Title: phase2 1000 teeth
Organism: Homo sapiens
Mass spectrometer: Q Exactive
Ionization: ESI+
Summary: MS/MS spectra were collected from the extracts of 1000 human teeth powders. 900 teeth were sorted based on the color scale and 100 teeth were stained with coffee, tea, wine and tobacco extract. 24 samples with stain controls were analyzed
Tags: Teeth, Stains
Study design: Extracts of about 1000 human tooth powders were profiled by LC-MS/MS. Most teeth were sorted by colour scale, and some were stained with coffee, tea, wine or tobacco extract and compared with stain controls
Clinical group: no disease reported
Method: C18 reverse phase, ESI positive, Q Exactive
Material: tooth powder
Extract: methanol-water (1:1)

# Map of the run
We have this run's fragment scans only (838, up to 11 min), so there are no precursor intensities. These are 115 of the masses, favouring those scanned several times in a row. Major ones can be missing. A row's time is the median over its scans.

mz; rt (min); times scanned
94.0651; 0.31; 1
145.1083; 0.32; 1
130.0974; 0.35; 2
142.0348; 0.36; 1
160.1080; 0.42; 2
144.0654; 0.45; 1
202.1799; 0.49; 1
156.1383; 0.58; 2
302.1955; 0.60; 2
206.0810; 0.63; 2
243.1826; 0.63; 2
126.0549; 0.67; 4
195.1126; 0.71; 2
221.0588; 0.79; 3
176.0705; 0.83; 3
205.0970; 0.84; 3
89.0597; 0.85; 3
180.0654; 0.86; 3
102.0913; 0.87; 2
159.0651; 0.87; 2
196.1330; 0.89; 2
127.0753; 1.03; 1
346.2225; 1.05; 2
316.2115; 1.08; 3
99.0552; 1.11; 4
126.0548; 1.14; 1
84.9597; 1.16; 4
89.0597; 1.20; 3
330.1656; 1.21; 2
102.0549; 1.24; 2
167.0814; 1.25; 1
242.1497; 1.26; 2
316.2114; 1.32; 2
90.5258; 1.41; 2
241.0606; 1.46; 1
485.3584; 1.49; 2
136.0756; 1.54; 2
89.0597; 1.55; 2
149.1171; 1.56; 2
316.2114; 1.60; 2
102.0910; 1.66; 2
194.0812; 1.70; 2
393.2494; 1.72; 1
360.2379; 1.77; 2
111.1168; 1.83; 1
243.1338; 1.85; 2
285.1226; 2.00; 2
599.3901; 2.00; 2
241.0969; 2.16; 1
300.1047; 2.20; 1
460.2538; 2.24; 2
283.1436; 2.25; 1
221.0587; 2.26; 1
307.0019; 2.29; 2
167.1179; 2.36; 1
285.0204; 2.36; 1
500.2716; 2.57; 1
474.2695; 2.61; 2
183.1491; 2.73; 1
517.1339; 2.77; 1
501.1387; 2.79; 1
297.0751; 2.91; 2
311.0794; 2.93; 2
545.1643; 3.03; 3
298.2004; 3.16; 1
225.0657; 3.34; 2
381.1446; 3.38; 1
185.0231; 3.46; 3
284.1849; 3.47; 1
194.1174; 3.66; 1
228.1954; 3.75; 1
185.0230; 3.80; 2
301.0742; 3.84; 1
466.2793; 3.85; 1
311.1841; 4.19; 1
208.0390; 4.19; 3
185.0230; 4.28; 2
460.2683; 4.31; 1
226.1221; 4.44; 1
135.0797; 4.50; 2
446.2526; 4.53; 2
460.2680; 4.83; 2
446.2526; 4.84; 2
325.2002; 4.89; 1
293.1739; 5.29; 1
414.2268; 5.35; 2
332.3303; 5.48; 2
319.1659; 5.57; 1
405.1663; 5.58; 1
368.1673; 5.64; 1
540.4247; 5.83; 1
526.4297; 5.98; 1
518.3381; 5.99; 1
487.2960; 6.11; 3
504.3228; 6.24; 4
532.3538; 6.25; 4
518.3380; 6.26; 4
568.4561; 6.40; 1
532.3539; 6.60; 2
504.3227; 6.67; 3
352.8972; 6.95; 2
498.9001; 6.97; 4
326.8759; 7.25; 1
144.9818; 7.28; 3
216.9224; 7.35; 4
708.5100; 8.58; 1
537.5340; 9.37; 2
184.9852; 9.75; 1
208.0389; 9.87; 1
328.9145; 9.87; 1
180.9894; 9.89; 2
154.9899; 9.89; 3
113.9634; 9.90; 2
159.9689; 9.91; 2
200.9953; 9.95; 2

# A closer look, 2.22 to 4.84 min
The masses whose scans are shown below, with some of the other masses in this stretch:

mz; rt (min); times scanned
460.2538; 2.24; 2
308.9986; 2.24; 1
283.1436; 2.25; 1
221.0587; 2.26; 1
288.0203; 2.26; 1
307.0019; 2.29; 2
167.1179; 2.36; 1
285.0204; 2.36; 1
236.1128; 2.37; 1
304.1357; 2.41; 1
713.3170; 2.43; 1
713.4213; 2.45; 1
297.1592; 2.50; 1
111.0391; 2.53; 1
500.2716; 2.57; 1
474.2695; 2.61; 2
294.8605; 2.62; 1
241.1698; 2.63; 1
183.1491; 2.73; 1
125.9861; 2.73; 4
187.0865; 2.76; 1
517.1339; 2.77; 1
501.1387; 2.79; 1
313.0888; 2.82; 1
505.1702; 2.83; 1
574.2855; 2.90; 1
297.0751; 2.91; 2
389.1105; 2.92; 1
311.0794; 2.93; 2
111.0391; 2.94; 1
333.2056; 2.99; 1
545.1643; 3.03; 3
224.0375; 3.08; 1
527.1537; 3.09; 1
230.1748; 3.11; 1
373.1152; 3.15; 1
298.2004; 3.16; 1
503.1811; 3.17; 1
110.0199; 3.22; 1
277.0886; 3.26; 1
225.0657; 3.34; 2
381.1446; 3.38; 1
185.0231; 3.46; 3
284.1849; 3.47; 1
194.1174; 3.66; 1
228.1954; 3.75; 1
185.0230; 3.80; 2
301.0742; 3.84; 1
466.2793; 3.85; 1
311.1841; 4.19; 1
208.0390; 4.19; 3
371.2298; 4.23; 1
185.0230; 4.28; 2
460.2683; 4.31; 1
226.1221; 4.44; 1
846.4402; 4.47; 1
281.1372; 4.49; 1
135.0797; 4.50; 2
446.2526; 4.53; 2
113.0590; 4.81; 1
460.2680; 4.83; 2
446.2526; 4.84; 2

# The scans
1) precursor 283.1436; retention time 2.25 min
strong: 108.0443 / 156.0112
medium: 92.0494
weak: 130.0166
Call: Composition C17H19N2O2+; not identified further. A better scan would help confirm this. Much of the strong signal is not assigned to this ion.

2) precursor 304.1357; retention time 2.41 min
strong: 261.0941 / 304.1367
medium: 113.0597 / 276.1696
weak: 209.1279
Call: Small ions: 113.0597 C6H9O2+. Candidate ion formulas, none certain: C17H22NO2S+ 0.43.

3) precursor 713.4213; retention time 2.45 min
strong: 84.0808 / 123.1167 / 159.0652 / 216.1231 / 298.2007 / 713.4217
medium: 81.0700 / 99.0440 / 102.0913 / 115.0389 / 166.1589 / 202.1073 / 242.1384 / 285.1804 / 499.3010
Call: Tentative composition C36H61N2O12+. Confidence 0.67.
Peak assignments: 713.4217 C36H61N2O12+ (precursor); 499.3010 C25H43N2O8+; 298.2007 C16H28NO4+; 285.1804 C14H25N2O4+; 242.1384 C12H20NO4+; 216.1231 C10H18NO4+; 202.1073 C9H16NO4+; 166.1589 C11H20N+; 159.0652 C7H11O4+; 123.1167 C9H15+; 115.0389 C5H7O3+; 102.0913 C5H12NO+; 99.0440 C5H7O2+; 84.0808 C5H10N+; 81.0700 C6H9+

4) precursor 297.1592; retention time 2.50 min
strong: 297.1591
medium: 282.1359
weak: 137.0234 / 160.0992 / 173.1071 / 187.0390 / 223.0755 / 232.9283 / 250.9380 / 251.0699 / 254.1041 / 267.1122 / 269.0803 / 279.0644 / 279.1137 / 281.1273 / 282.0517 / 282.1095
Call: Candidate ion formulas, none certain: C18H21N2O2+ 0.82. The first would be C18H20N2O2 as [M+H]+. If C18H21N2O2+: fragment formulas: 281.1273 C17H17N2O2+, 267.1122 C16H15N2O2+, 223.0755 C15H11O2+, 173.1071 C11H13N2+.

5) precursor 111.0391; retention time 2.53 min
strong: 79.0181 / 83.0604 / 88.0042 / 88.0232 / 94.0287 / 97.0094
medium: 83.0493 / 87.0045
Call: No confident match or formula.

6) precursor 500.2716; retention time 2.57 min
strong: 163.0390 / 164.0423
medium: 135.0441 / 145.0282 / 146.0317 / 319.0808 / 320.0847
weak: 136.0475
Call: Ion C22H38N5O8+, likely [M+H]+ of C22H37N5O8; structure open. Confidence 0.90. Likely class: Polypeptides. A better scan would help confirm this.
Peak assignments: 320.0847 C9H14N5O8+; 163.0390 C9H7O3+; 145.0282 C9H5O2+; 135.0441 C8H7O2+

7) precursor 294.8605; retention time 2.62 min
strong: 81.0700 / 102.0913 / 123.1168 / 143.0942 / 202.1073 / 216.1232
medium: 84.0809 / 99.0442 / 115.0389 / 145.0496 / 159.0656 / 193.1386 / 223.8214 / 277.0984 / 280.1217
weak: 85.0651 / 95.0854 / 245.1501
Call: Small ions: 84.0809 C5H10N+, 81.0700 C6H9+. Often a marker: 84.0809 (lysine or pipecolate immonium); isomers are possible.

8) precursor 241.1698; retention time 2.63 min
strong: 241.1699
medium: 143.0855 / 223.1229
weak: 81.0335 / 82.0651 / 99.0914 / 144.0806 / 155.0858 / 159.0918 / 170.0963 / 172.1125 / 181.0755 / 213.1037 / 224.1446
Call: Tentative composition C16H21N2+.

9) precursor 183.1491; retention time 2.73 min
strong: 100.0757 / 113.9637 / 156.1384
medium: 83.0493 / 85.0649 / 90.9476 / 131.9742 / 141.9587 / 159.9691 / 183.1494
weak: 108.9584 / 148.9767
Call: Ion C10H19N2O+, likely [M+H]+ of C10H18N2O; structure open. A better scan would help confirm this. Confidence 0.89.
Peak assignments: 183.1494 C10H19N2O+ (precursor); 156.1384 C9H18NO+ (HCN lost); 100.0757 C5H10NO+ (C5H9N lost); 85.0649 C5H9O+ (C5H10N2 lost); 83.0493 C5H7O+

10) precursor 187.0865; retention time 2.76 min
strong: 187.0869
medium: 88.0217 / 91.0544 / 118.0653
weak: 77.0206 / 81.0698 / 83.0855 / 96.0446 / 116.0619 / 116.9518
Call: Tentative composition C11H11N2O+.

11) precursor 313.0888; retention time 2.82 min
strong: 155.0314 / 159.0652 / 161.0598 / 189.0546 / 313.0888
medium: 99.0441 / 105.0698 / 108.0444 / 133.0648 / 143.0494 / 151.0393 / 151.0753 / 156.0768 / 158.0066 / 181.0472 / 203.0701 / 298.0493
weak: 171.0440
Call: Ion C12H18NaO8+, likely [M+Na]+ of C12H18O8; structure open. A better scan would help confirm this. Confidence 0.71.
Candidates for C12H18O8 [M+Na]+, with the chance of each: 2-(3-acetyloxypropanoyloxy)ethyl 3-acetyloxypropanoate, CC(=O)OCCC(=O)OCCOC(=O)CCOC(C)=O 10%; COC(=O)CCC(=O)OCCOC(=O)CCC(=O)OC 8%; something else 82%
Peak assignments: 313.0888 C12H18NaO8+ (precursor); 189.0546 C11H9O3+; 181.0472 C7H10NaO4+; 171.0440 C11H7O2+; 161.0598 C10H9O2+; 159.0652 C7H11O4+; 155.0314 C5H8NaO4+; 151.0753 C9H11O2+; 151.0393 C8H7O3+; 143.0494 C10H7O+; 133.0648 C9H9O+; 105.0698 C8H9+; 99.0441 C5H7O2+

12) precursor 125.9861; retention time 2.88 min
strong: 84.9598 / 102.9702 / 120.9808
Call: Reads as calcium adduct ion (CaC3H4NO2+). Confidence 0.65.

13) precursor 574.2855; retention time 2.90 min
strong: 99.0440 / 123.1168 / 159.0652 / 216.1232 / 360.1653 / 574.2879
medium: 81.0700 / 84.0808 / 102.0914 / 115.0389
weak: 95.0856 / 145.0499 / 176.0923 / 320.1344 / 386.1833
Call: Tentative composition C27H44NO12+. Confidence 0.78.
Peak assignments: 574.2879 C27H44NO12+ (precursor); 360.1653 C16H26NO8+; 216.1232 C10H18NO4+; 159.0652 C7H11O4+; 145.0499 C6H9O4+; 123.1168 C9H15+; 115.0389 C5H7O3+; 102.0914 C5H12NO+; 99.0440 C5H7O2+; 84.0808 C5H10N+; 81.0700 C6H9+

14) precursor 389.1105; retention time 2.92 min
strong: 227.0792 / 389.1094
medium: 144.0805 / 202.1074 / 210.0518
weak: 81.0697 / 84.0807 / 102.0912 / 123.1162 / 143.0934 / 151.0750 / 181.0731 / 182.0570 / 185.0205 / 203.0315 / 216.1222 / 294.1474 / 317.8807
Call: Tentatively N-Caffeoyltryptophan, O=C(C=Cc1ccc(O)c(O)c1)NC(Cc1c[nH]c2ccccc12)C(=O)O (C20H18N2O5, [M+Na]+). Another ion of the same compound would help confirm this. Confidence 0.65.
Peak assignments: 389.1094 C20H18N2NaO5+ (precursor); 227.0792 C11H12N2NaO2+; 210.0518 C11H9NNaO2+; 203.0315 C9H8NaO4+; 185.0205 C9H6NaO3+; 182.0570 C10H9NNaO+; 181.0731 C10H10N2Na+; 144.0805 C10H10N+; 84.0807 C5H10N+; 81.0697 C6H9+

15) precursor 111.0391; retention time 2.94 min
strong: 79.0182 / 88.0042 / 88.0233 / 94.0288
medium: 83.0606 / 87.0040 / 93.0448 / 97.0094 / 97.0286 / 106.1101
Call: No annotation.

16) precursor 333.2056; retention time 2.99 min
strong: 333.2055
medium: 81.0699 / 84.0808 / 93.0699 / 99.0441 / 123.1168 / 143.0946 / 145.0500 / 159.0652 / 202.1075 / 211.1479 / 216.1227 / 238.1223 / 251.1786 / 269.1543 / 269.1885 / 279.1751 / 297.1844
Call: Precursor loses 2 H2O to 297.1844, 3 H2O to 279.1751. Small ions: 123.1168 C9H15+, 99.0441 C5H7O2+, 93.0699 C7H9+, 84.0808 C5H10N+, 81.0699 C6H9+. Often a marker: 84.0808 (lysine or pipecolate immonium); isomers are possible.

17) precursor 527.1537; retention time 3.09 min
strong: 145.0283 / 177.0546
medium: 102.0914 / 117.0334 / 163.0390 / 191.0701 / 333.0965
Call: [M+H-H2O]+ of C27H28O12; a weak lead is COc1ccc(C=CC(=O)OC2CC(O)(C(=O)O)CC(O)C2OC(=O)C=Cc2ccc(O)c(OC)c2)cc1O or something close to it. Confidence 0.51.
Candidates for C27H28O12 [M+H-H2O]+, with the chance of each: COc1ccc(C=CC(=O)OC2CC(O)(C(=O)O)CC(O)C2OC(=O)C=Cc2ccc(O)c(OC)c2)cc1O 13%; 4,5-Diferuloylquinic acid, COc1cc(C=CC(=O)OC2CC(O)(C(=O)O)CC(O)C2OC(=O)C=Cc2ccc(O)c(OC)c2)ccc1O 8%; something else 79%
Peak assignments: 333.0965 C17H17O7+; 191.0701 C11H11O3+; 177.0546 C10H9O3+; 163.0390 C9H7O3+; 145.0283 C9H5O2+; 117.0334 C8H5O+

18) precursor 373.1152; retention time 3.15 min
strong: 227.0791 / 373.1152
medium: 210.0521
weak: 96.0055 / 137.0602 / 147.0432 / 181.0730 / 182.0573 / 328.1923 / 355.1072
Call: [M+Na]+ of C20H18N2O4; a weak lead is O=C(C=Cc1ccc(O)cc1)NC(Cc1c[nH]c2ccccc12)C(=O)O or something close to it. Confidence 0.51. Likely class: Carboxylic acids and derivatives.
Candidates for C20H18N2O4 [M+Na]+, with the chance of each: O=C(C=Cc1ccc(O)cc1)NC(Cc1c[nH]c2ccccc12)C(=O)O 18%; O=C(C=Cc1ccccc1O)NC(Cc1c[nH]c2ccccc12)C(=O)O 9%; O=C(C=Cc1cccc(O)c1)NC(Cc1c[nH]c2ccccc12)C(=O)O (in silico) 3%; something else 70%
Peak assignments: 373.1152 C20H18N2NaO4+ (precursor); 227.0791 C11H12N2NaO2+; 210.0521 C11H9NNaO2+; 182.0573 C10H9NNaO+; 181.0730 C10H10N2Na+; 147.0432 C9H7O2+; 96.0055 C2H3NNaO2+

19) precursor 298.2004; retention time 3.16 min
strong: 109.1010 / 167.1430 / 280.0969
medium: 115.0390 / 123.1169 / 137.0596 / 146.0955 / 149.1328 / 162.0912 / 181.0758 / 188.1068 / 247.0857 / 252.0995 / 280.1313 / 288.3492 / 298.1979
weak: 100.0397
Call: Tentative composition C16H28NO4+. Confidence 0.85.
Peak assignments: 298.1979 C16H28NO4+ (precursor); 167.1430 C11H19O+; 162.0912 C10H12NO+; 149.1328 C11H17+; 146.0955 C10H12N+; 137.0596 C8H9O2+; 123.1169 C9H15+; 115.0390 C5H7O3+; 109.1010 C8H13+; 100.0397 C4H6NO2+

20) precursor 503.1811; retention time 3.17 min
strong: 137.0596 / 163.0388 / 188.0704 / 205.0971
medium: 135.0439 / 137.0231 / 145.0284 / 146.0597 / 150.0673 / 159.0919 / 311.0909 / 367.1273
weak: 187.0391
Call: Small ions: 159.0919 C10H11N2+. Candidate ion formulas, none certain: C28H27N2O7+ 0.22.

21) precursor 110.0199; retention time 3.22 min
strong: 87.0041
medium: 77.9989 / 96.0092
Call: Reads as inorganic or metal-containing ion. Confidence 0.92.

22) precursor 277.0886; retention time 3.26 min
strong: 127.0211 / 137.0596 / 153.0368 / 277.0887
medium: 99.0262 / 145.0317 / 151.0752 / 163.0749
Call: Candidate ion formulas, none certain: C15H17O3S+ 0.88. If C15H17O3S+: fragments: 163.0749 C10H11O2+, 153.0368 C8H9OS+, 151.0752 C9H11O2+, 145.0317 C6H9O2S+, 137.0596 C8H9O2+, 127.0211 C6H7OS+, 99.0262 C5H7S+.

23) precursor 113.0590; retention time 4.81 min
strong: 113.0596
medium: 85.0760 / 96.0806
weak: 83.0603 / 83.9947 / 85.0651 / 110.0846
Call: Tentative composition C6H9O2+. May be an in-source fragment.

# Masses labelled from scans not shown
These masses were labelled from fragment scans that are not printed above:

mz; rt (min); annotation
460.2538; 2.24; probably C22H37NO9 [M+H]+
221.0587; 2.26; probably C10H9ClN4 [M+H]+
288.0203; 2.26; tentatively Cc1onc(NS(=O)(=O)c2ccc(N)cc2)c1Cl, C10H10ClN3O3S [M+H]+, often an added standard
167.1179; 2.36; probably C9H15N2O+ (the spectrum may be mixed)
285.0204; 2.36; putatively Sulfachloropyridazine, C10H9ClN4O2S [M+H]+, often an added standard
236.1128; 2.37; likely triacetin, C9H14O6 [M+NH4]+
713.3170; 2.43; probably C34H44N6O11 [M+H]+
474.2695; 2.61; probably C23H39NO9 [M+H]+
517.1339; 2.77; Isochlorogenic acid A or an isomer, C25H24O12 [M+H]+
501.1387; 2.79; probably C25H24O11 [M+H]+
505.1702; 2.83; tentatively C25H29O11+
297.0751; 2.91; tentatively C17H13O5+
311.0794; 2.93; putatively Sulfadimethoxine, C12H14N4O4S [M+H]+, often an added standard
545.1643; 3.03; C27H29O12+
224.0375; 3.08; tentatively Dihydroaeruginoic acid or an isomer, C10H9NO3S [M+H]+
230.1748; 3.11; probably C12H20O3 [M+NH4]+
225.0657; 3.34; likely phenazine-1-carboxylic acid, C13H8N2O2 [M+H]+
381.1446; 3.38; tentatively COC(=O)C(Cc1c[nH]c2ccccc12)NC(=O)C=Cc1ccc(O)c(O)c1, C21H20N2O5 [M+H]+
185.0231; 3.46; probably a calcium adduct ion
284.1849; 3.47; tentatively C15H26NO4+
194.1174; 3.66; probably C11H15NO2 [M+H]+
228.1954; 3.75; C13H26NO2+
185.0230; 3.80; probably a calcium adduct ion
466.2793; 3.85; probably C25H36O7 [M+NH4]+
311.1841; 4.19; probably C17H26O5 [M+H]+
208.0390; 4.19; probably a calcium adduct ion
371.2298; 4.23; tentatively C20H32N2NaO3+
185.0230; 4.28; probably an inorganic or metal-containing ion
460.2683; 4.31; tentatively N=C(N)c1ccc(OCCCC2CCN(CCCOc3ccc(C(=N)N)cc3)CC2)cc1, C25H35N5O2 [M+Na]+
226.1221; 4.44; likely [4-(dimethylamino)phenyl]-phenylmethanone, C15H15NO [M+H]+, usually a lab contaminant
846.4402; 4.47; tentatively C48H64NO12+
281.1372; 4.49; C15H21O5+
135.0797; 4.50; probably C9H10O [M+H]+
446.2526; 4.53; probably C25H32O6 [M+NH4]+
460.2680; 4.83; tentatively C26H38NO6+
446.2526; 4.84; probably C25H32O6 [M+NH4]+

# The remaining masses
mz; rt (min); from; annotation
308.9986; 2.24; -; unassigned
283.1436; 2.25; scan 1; probably C17H19N2O2+ (the spectrum may be mixed)
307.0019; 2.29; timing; probably [M+Na]+ of the molecule that gives 285.0204 (putatively Sulfachloropyridazine), often an added standard
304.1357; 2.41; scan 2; unassigned
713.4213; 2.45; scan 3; tentatively C36H61N2O12+
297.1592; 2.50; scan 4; unassigned
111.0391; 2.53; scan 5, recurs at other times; unassigned (perhaps background, or a peak's tail)
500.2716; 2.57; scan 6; probably C22H37N5O8 [M+H]+
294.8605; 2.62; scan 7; unassigned
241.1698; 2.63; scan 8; tentatively C16H21N2+
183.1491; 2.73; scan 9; probably C10H18N2O [M+H]+
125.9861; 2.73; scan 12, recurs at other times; probably a calcium adduct ion (perhaps background, or a peak's tail)
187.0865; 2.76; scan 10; tentatively C11H11N2O+
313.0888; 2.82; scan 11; probably C12H18O8 [M+Na]+
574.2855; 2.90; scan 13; tentatively C27H44NO12+
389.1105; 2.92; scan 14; tentatively N-Caffeoyltryptophan, C20H18N2O5 [M+Na]+
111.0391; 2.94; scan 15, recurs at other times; unassigned (perhaps background, or a peak's tail)
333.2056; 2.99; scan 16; unassigned
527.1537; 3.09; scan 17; tentatively COc1ccc(C=CC(=O)OC2CC(O)(C(=O)O)CC(O)C2OC(=O)C=Cc2ccc(O)c(OC)c2)cc1O or an isomer, C27H28O12 [M+H-H2O]+
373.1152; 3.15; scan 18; tentatively O=C(C=Cc1ccc(O)cc1)NC(Cc1c[nH]c2ccccc12)C(=O)O or an isomer, C20H18N2O4 [M+Na]+
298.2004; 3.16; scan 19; tentatively C16H28NO4+
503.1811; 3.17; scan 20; unassigned
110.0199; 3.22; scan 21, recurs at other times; probably an inorganic or metal-containing ion (perhaps background, or a peak's tail)
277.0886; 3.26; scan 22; unassigned
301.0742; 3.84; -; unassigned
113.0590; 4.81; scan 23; tentatively C6H9O2+

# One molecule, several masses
- At 2.36 min, 2 masses probably come from one molecule, putatively Sulfachloropyridazine (C10H9ClN4O2S), often an added standard: 285.0204 [M+H]+ and 307.0019 [M+Na]+.